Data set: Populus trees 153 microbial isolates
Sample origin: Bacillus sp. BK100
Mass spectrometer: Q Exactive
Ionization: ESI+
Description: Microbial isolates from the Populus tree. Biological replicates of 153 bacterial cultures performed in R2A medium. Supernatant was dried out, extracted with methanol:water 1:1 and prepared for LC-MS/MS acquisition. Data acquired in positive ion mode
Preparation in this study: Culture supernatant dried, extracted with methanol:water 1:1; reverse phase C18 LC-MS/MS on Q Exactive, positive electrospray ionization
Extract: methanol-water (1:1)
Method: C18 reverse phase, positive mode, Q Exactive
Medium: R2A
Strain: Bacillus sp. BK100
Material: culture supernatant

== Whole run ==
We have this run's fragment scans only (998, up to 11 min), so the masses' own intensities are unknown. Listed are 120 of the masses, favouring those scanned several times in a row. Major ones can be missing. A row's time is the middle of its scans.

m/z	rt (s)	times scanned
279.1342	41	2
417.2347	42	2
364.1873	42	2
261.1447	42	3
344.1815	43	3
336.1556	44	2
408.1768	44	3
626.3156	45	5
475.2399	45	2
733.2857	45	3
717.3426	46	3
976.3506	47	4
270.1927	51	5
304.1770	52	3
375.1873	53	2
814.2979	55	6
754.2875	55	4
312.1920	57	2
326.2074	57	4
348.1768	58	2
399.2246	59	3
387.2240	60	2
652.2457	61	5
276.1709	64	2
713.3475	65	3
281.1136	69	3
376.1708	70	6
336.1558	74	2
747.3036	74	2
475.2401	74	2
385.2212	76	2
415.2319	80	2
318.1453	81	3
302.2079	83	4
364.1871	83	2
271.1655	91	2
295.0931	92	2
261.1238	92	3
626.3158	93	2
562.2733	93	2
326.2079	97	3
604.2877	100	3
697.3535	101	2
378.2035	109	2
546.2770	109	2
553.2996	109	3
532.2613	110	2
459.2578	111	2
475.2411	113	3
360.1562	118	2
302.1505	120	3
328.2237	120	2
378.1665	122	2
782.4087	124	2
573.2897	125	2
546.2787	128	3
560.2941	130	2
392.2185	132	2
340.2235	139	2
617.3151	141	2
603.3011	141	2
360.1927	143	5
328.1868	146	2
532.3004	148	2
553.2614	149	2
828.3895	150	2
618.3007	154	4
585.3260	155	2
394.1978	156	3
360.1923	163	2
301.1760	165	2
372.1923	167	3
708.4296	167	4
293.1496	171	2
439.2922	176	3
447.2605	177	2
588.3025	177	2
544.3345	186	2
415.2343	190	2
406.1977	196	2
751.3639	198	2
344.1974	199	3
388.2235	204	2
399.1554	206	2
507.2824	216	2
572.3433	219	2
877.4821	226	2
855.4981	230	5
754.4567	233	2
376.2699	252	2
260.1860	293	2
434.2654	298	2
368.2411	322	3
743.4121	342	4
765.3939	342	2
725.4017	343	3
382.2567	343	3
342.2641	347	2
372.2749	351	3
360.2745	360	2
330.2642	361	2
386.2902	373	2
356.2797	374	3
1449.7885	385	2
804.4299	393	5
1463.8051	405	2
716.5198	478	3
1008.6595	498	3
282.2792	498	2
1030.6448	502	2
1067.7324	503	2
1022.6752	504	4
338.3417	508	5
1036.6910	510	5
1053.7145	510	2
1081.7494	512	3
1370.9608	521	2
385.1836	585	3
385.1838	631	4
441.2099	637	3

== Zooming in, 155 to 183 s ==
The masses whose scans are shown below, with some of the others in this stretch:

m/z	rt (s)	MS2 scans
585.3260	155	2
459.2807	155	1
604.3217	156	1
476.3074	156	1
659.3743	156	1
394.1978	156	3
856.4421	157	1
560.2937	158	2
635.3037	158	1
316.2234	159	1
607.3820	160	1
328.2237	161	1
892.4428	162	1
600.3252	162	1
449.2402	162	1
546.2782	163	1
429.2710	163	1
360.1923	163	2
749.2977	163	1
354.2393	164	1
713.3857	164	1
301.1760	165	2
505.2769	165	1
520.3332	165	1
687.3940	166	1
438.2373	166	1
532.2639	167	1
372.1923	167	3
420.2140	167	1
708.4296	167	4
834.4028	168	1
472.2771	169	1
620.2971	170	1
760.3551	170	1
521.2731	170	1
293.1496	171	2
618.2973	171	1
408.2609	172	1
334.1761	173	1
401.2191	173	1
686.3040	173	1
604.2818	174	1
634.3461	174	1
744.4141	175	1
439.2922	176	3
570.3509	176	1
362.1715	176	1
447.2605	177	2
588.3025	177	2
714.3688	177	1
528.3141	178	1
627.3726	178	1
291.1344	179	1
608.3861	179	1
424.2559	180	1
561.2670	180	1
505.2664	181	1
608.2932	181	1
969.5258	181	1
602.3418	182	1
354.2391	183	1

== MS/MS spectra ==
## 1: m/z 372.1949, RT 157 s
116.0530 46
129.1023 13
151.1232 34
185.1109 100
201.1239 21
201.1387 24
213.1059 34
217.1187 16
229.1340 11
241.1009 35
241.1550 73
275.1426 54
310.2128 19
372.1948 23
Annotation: Ion C17H30N3O4S+, likely [M+H]+ of C17H29N3O4S; structure open. This scan alone may not settle the call.
Peak formulas, by exact mass:
  372.1948: C17H30N3O4S+ (precursor)
  310.2128: C16H28N3O3+
  275.1426: C12H23N2O3S+
  241.1550: C12H21N2O3+
  241.1009: C11H17N2O2S+
  229.1340: C14H17N2O+
  217.1187: C9H17N2O4+
  213.1059: C10H17N2OS+
  201.1387: C13H17N2+
  201.1239: C9H17N2O3+
  185.1109: C9H17N2S+
  151.1232: C9H15N2+
  116.0530: C5H10NS+

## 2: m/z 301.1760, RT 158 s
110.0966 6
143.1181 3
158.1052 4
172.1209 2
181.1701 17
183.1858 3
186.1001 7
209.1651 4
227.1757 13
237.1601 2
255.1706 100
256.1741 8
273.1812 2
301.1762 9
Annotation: Ion C14H25N2O5+, likely [M+H]+ of C14H24N2O5; structure open. Likely class: Carboxylic acids and derivatives.
Peak formulas, by exact mass:
  301.1762: C14H25N2O5+ (precursor)
  255.1706: C13H23N2O3+
  227.1757: C12H23N2O2+
  181.1701: C11H21N2+
  110.0966: C7H12N+

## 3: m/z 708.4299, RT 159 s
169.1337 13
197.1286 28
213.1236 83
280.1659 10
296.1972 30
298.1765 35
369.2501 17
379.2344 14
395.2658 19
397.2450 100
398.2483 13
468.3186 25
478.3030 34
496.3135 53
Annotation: Likely CC(C)C(NC(=O)C(NC(=O)C1CCCN1C(=O)C(N)C(C)O)C(C)C)C(=O)NC(C(=O)N1CCCC1C(=O)N1CCCC1C(=O)O)C(C)C or a close isomer (C34H57N7O9, [M+H]+). Likely class: Polypeptides.
Peak formulas, by exact mass:
  496.3135: C24H42N5O6+
  397.2450: C19H33N4O5+
  395.2658: C20H35N4O4+
  379.2344: C19H31N4O4+
  369.2501: C18H33N4O4+
  298.1765: C14H24N3O4+
  296.1972: C15H26N3O3+
  280.1659: C14H22N3O3+
  213.1236: C10H17N2O3+
  197.1286: C10H17N2O2+
  169.1337: C9H17N2O+

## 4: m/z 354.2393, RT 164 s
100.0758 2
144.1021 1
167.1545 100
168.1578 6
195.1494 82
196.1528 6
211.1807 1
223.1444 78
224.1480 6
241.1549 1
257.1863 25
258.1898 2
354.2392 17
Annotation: Ion C18H32N3O4+, likely [M+H]+ of C18H31N3O4; structure open.
Peak formulas, by exact mass:
  354.2392: C18H32N3O4+ (precursor)
  257.1863: C13H25N2O3+
  223.1444: C12H19N2O2+
  195.1494: C11H19N2O+
  167.1545: C10H19N2+

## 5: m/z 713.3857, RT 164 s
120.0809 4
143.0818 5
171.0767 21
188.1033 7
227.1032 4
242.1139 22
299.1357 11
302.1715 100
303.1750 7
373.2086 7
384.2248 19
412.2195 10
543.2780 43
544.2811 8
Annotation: Ion formula C34H54N6NaO9+; adduct and structure open. This ion alone may not settle the call.
Peak formulas, by exact mass:
  412.2195: C18H30N5O6+
  384.2248: C17H30N5O5+
  373.2086: C16H29N4O6+
  302.1715: C13H24N3O5+
  299.1357: C12H19N4O5+
  242.1139: C10H16N3O4+
  188.1033: C7H14N3O3+
  171.0767: C7H11N2O3+
  143.0818: C6H11N2O2+

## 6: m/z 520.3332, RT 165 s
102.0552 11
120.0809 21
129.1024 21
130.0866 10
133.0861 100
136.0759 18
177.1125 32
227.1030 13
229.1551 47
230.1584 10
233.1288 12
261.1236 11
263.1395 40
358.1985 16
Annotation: Ion formula C22H50NO12+; adduct and structure open.
Peak formulas, by exact mass:
  177.1125: C8H17O4+
  133.0861: C6H13O3+

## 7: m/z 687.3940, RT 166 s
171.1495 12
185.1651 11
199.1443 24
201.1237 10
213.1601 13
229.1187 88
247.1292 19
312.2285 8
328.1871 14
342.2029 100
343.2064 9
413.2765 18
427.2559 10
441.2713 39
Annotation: Ion C31H55N6O11+, likely [M+H]+ of C31H54N6O11; structure open.
Peak formulas, by exact mass:
  427.2559: C20H35N4O6+
  413.2765: C20H37N4O5+
  342.2029: C16H28N3O5+
  328.1871: C15H26N3O5+
  312.2285: C16H30N3O3+
  247.1292: C10H19N2O5+
  229.1187: C10H17N2O4+
  213.1601: C11H21N2O2+
  201.1237: C9H17N2O3+
  199.1443: C10H19N2O2+
  185.1651: C10H21N2O+
  171.1495: C9H19N2O+

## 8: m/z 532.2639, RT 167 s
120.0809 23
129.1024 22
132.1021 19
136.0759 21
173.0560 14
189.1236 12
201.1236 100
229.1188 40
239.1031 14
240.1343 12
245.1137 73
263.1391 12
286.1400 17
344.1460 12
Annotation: Small ions: 173.0560 C6H9N2O4+, 136.0759 C8H10NO+, 132.1021 C6H14NO2+. Often a marker: 136.0759 (tyrosine immonium); isomers are possible.

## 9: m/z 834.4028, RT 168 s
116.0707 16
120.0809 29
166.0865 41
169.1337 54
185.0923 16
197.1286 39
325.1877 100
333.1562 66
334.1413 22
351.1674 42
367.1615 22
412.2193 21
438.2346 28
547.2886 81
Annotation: Small ions: 169.1337 C9H17N2O+, 166.0865 C9H12NO2+, 116.0707 C5H10NO2+.

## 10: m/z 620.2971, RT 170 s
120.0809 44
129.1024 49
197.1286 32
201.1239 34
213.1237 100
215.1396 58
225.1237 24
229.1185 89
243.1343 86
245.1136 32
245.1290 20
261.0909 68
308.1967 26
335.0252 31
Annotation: Formula candidates: C34H42N3O8+ 0.21.

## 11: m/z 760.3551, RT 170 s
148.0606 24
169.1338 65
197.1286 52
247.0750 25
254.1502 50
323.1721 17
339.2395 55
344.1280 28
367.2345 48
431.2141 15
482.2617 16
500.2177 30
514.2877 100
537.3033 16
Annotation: Small ions: 169.1338 C9H17N2O+, 148.0606 C5H10NO4+.

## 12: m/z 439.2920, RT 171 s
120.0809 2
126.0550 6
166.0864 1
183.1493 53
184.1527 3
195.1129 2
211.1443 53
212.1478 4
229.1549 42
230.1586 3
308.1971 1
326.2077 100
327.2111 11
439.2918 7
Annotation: Ion C22H39N4O5+, likely [M+H]+ of C22H38N4O5; structure open.
Possible structures for C22H38N4O5 [M+H]+ (probability):
  0.09 CC(C)CC(N)C(=O)N1CCCC1C(=O)N1CCCC1C(=O)NC(CC(C)C)C(=O)O
  0.07 CCC(C)C(N)C(=O)N1CCCC1C(=O)N1CCCC1C(=O)NC(CC(C)C)C(=O)O (in silico)
  0.04 CCC(C)C(NC(=O)C1CCCN1C(=O)C1CCCN1C(=O)C(N)CC(C)C)C(=O)O (in silico)
  0.04 CCC(C)C(N)C(=O)N1CCCC1C(=O)N1CCCC1C(=O)NC(C(=O)O)C(C)CC (in silico)
  0.76 something else
Peak formulas, by exact mass:
  439.2918: C22H39N4O5+ (precursor)
  326.2077: C16H28N3O4+
  229.1549: C11H21N2O3+
  211.1443: C11H19N2O2+
  183.1493: C10H19N2O+
  126.0550: C6H8NO2+

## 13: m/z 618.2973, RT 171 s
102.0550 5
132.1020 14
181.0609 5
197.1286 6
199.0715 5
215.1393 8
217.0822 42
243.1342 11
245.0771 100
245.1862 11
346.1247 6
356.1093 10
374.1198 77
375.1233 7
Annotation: Ion C26H44N5O12+, likely [M+H]+ of C26H43N5O12; structure open.
Peak formulas, by exact mass:
  374.1198: C14H20N3O9+
  356.1093: C14H18N3O8+
  346.1247: C13H20N3O8+
  245.1862: C12H25N2O3+
  245.0771: C9H13N2O6+
  243.1342: C11H19N2O4+
  217.0822: C8H13N2O5+
  215.1393: C10H19N2O3+
  199.0715: C8H11N2O4+
  197.1286: C10H17N2O2+
  181.0609: C8H9N2O3+
  132.1020: C6H14NO2+
  102.0550: C4H8NO2+

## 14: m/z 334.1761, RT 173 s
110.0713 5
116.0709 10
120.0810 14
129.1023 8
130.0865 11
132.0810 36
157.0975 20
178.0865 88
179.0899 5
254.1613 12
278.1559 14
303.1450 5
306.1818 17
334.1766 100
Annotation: Best ion formula, uncertain: C17H24N3O4+.
Peak formulas, by exact mass:
  334.1766: C17H24N3O4+ (precursor)
  306.1818: C16H24N3O3+
  178.0865: C10H12NO2+
  157.0975: C7H13N2O2+
  132.0810: C9H10N+
  130.0865: C6H12NO2+
  116.0709: C5H10NO2+
  110.0713: C5H8N3+

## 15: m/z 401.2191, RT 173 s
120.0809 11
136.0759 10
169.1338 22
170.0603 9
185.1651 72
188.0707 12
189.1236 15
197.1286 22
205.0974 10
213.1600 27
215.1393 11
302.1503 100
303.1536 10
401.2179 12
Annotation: Best ion formula, uncertain: C21H29N4O4+.
Possible structures for C21H28N4O4 [M+H]+ (probability):
  0.29 CC(C)C(N)C(=O)N1CCCC1C(=O)NC(Cc1c[nH]c2ccccc12)C(=O)O
  0.71 something else
Peak formulas, by exact mass:
  401.2179: C21H29N4O4+ (precursor)
  302.1503: C16H20N3O3+
  215.1393: C10H19N2O3+
  213.1600: C11H21N2O2+
  205.0974: C11H13N2O2+
  197.1286: C10H17N2O2+
  189.1236: C8H17N2O3+
  188.0707: C11H10NO2+
  185.1651: C10H21N2O+
  170.0603: C11H8NO+
  169.1338: C9H17N2O+
  136.0759: C8H10NO+

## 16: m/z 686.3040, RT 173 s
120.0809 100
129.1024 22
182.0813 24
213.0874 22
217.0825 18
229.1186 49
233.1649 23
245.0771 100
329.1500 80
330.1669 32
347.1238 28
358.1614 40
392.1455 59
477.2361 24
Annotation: Ion C33H44N5O11+, likely [M+H]+ of C33H43N5O11; structure open.
Peak formulas, by exact mass:
  392.1455: C18H22N3O7+
  358.1614: C15H24N3O7+
  347.1238: C17H19N2O6+
  330.1669: C14H24N3O6+
  329.1500: C18H21N2O4+
  245.0771: C9H13N2O6+
  233.1649: C14H21N2O+
  229.1186: C10H17N2O4+
  217.0825: C8H13N2O5+
  213.0874: C9H13N2O4+
  182.0813: C9H12NO3+

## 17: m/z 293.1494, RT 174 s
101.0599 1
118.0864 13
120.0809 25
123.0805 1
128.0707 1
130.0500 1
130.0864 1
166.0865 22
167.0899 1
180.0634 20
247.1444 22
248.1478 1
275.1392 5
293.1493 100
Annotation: Best ion formula, uncertain: C15H21N2O4+.
Peak formulas, by exact mass:
  293.1493: C15H21N2O4+ (precursor)
  275.1392: C15H19N2O3+
  247.1444: C14H19N2O2+
  166.0865: C9H12NO2+
  130.0864: C6H12NO2+
  130.0500: C5H8NO3+
  123.0805: C8H11O+
  118.0864: C5H12NO2+

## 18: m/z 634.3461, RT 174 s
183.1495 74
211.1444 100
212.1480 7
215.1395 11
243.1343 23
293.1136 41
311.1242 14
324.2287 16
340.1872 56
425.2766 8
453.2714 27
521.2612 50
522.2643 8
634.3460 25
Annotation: Ion C31H48N5O9+, likely [M+H]+ of C31H47N5O9; structure open. Likely class: Polypeptides.
Peak formulas, by exact mass:
  634.3460: C31H48N5O9+ (precursor)
  521.2612: C25H37N4O8+
  453.2714: C22H37N4O6+
  425.2766: C21H37N4O5+
  340.1872: C16H26N3O5+
  324.2287: C17H30N3O3+
  311.1242: C14H19N2O6+
  293.1136: C14H17N2O5+
  243.1343: C11H19N2O4+
  215.1395: C10H19N2O3+
  211.1444: C11H19N2O2+
  183.1495: C10H19N2O+

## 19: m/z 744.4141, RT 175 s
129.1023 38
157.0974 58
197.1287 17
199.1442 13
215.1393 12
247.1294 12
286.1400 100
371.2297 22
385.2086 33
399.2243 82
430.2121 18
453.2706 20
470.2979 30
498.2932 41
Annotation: Ion C33H58N7O12+, likely [M+H]+ of C33H57N7O12; structure open.
Peak formulas, by exact mass:
  399.2243: C18H31N4O6+
  385.2086: C17H29N4O6+
  371.2297: C17H31N4O5+
  286.1400: C12H20N3O5+
  247.1294: C10H19N2O5+
  215.1393: C10H19N2O3+
  199.1442: C10H19N2O2+
  197.1287: C10H17N2O2+
  157.0974: C7H13N2O2+

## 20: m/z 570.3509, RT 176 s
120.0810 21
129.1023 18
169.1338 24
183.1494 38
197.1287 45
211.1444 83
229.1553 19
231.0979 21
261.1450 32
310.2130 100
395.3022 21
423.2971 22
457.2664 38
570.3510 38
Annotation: Ion C27H48N5O8+, likely [M+H]+ of C27H47N5O8; structure open.
Peak formulas, by exact mass:
  570.3510: C27H48N5O8+ (precursor)
  457.2664: C21H37N4O7+
  395.3022: C21H39N4O3+
  310.2130: C16H28N3O3+
  261.1450: C11H21N2O5+
  231.0979: C9H15N2O5+
  229.1553: C11H21N2O3+
  211.1444: C11H19N2O2+
  197.1287: C10H17N2O2+
  183.1494: C10H19N2O+
  169.1338: C9H17N2O+

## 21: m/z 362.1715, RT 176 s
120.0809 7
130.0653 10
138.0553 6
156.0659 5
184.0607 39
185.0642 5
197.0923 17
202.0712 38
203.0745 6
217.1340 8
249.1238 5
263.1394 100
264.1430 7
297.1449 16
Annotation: Ion C18H24N3O5+, likely [M+H]+ of C18H23N3O5; structure open.
Peak formulas, by exact mass:
  297.1449: C14H21N2O5+
  263.1394: C14H19N2O3+
  249.1238: C13H17N2O3+
  217.1340: C13H17N2O+
  202.0712: C8H12NO5+
  197.0923: C9H13N2O3+
  184.0607: C8H10NO4+
  156.0659: C7H10NO3+
  138.0553: C7H8NO2+
  130.0653: C9H8N+

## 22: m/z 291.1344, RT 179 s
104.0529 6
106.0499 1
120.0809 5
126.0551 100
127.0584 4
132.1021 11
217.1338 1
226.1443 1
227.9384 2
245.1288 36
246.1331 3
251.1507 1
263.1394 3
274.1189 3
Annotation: Ion C15H19N2O4+, likely [M+H]+ of C15H18N2O4; structure open.
Peak formulas, by exact mass:
  245.1288: C14H17N2O2+
  132.1021: C6H14NO2+
  126.0551: C6H8NO2+

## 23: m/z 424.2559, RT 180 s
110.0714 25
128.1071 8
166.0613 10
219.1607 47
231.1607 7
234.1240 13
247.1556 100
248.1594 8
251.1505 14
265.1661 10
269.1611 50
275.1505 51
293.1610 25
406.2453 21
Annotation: Ion C20H34N5O5+, likely [M+H]+ of C20H33N5O5; structure open.
Peak formulas, by exact mass:
  406.2453: C20H32N5O4+
  293.1610: C14H21N4O3+
  275.1505: C14H19N4O2+
  269.1611: C12H21N4O3+
  265.1661: C13H21N4O2+
  251.1505: C12H19N4O2+
  247.1556: C13H19N4O+
  234.1240: C12H16N3O2+
  231.1607: C13H19N4+
  219.1607: C12H19N4+
  166.0613: C7H8N3O2+
  128.1071: C7H14NO+
  110.0714: C5H8N3+

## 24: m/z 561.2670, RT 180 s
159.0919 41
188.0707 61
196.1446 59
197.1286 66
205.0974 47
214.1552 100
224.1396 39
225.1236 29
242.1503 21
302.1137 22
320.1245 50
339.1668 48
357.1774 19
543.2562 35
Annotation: Ion C26H37N6O8+, likely [M+H]+ of C26H36N6O8; structure open.
Possible structures for C26H36N6O8 [M+H]+ (probability):
  0.10 CCC(C)C(NC(=O)C(N)CCC(N)=O)C(=O)NC(CC(=O)O)C(=O)NC(Cc1c[nH]c2ccccc12)C(=O)O (in silico)
  0.10 CC(C)CC(NC(=O)C(N)CCC(N)=O)C(=O)NC(CC(=O)O)C(=O)NC(Cc1c[nH]c2ccccc12)C(=O)O (in silico)
  0.80 something else
Peak formulas, by exact mass:
  543.2562: C26H35N6O7+
  357.1774: C15H25N4O6+
  339.1668: C15H23N4O5+
  320.1245: C15H18N3O5+
  302.1137: C15H16N3O4+
  242.1503: C11H20N3O3+
  225.1236: C11H17N2O3+
  224.1396: C11H18N3O2+
  214.1552: C10H20N3O2+
  205.0974: C11H13N2O2+
  197.1286: C10H17N2O2+
  196.1446: C10H18N3O+
  188.0707: C11H10NO2+
  159.0919: C10H11N2+

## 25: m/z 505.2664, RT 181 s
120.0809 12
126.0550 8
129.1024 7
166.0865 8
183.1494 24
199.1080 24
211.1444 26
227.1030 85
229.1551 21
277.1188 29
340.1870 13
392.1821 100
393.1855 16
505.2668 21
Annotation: Ion C25H37N4O7+, likely [M+H]+ of C25H36N4O7; structure open.
Peak formulas, by exact mass:
  505.2668: C25H37N4O7+ (precursor)
  392.1821: C19H26N3O6+
  340.1870: C16H26N3O5+
  277.1188: C14H17N2O4+
  229.1551: C11H21N2O3+
  227.1030: C10H15N2O4+
  211.1444: C11H19N2O2+
  199.1080: C9H15N2O3+
  183.1494: C10H19N2O+
  166.0865: C9H12NO2+
  126.0550: C6H8NO2+

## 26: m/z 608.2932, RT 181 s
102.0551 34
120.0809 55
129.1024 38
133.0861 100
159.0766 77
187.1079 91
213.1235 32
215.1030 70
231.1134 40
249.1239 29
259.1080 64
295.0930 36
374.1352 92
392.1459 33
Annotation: Best ion formula, uncertain: C28H42N5O10+.
Peak formulas, by exact mass:
  392.1459: C18H22N3O7+
  374.1352: C18H20N3O6+
  295.0930: C13H15N2O6+
  259.1080: C14H15N2O3+
  249.1239: C13H17N2O3+
  231.1134: C13H15N2O2+
  215.1030: C9H15N2O4+
  213.1235: C10H17N2O3+
  187.1079: C8H15N2O3+
  159.0766: C6H11N2O3+
  133.0861: C6H13O3+
  102.0551: C4H8NO2+

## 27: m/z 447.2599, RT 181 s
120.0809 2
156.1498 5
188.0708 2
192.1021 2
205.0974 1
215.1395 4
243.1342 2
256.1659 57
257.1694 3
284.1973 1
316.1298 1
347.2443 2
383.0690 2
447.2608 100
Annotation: Best ion formula, uncertain: C23H35N4O5+.
Peak formulas, by exact mass:
  447.2608: C23H35N4O5+ (precursor)
  256.1659: C12H22N3O3+
  215.1395: C10H19N2O3+
  156.1498: C8H18N3+

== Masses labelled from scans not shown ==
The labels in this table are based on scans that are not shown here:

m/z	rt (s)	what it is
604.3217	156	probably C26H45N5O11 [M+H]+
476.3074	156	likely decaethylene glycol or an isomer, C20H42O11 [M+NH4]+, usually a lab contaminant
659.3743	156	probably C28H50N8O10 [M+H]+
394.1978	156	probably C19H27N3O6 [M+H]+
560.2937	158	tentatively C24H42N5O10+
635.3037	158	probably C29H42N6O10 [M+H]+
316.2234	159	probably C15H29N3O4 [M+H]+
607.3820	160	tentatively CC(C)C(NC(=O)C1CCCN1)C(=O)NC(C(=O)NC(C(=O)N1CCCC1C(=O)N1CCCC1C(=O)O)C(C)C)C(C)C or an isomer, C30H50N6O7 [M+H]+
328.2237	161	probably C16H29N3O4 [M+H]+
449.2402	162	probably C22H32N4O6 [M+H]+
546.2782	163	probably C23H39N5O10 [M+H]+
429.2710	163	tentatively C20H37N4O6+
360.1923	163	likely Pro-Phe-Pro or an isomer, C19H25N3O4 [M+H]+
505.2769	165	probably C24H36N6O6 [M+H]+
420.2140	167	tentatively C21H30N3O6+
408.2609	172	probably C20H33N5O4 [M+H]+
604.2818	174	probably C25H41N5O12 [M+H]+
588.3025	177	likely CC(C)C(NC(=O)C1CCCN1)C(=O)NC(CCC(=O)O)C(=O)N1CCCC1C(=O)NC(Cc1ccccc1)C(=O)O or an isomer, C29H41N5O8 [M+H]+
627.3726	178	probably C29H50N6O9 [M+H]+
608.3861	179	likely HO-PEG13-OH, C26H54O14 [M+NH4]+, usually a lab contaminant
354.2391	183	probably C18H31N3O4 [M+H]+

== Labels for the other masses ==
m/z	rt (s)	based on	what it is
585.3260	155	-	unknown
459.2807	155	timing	probably [M+H]+ of the molecule that gives 476.3074 (likely decaethylene glycol or an isomer), usually a lab contaminant
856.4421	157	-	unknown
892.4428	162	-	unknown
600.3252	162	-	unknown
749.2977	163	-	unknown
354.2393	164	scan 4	probably C18H31N3O4 [M+H]+
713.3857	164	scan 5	probably C34H54N6NaO9+
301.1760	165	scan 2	probably C14H24N2O5 [M+H]+
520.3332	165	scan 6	C22H50NO12+
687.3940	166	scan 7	probably C31H54N6O11 [M+H]+
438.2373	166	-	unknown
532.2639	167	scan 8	unknown
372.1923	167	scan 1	probably C17H29N3O4S [M+H]+
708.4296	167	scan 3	likely CC(C)C(NC(=O)C(NC(=O)C1CCCN1C(=O)C(N)C(C)O)C(C)C)C(=O)NC(C(=O)N1CCCC1C(=O)N1CCCC1C(=O)O)C(C)C or an isomer, C34H57N7O9 [M+H]+
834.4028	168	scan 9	unknown
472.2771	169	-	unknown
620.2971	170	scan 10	unknown
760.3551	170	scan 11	unknown
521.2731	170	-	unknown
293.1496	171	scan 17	tentatively C15H21N2O4+
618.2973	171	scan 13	probably C26H43N5O12 [M+H]+
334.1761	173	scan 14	tentatively C17H24N3O4+
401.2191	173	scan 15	tentatively C21H29N4O4+
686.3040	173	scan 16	probably C33H43N5O11 [M+H]+
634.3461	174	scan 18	probably C31H47N5O9 [M+H]+
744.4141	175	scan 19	probably C33H57N7O12 [M+H]+
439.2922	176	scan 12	probably C22H38N4O5 [M+H]+
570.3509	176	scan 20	probably C27H47N5O8 [M+H]+
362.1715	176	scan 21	probably C18H23N3O5 [M+H]+
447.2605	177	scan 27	tentatively C23H35N4O5+
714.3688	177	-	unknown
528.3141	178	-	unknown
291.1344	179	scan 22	probably C15H18N2O4 [M+H]+
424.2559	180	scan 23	probably C20H33N5O5 [M+H]+
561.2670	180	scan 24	probably C26H36N6O8 [M+H]+
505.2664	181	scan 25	probably C25H36N4O7 [M+H]+
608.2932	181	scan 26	tentatively C28H42N5O10+
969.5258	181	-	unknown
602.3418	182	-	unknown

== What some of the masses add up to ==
- At 156 s, 2 masses probably come from one molecule, likely decaethylene glycol or an isomer (C20H42O11), usually a lab contaminant: 476.3074 [M+NH4]+ and 459.2807 [M+H]+.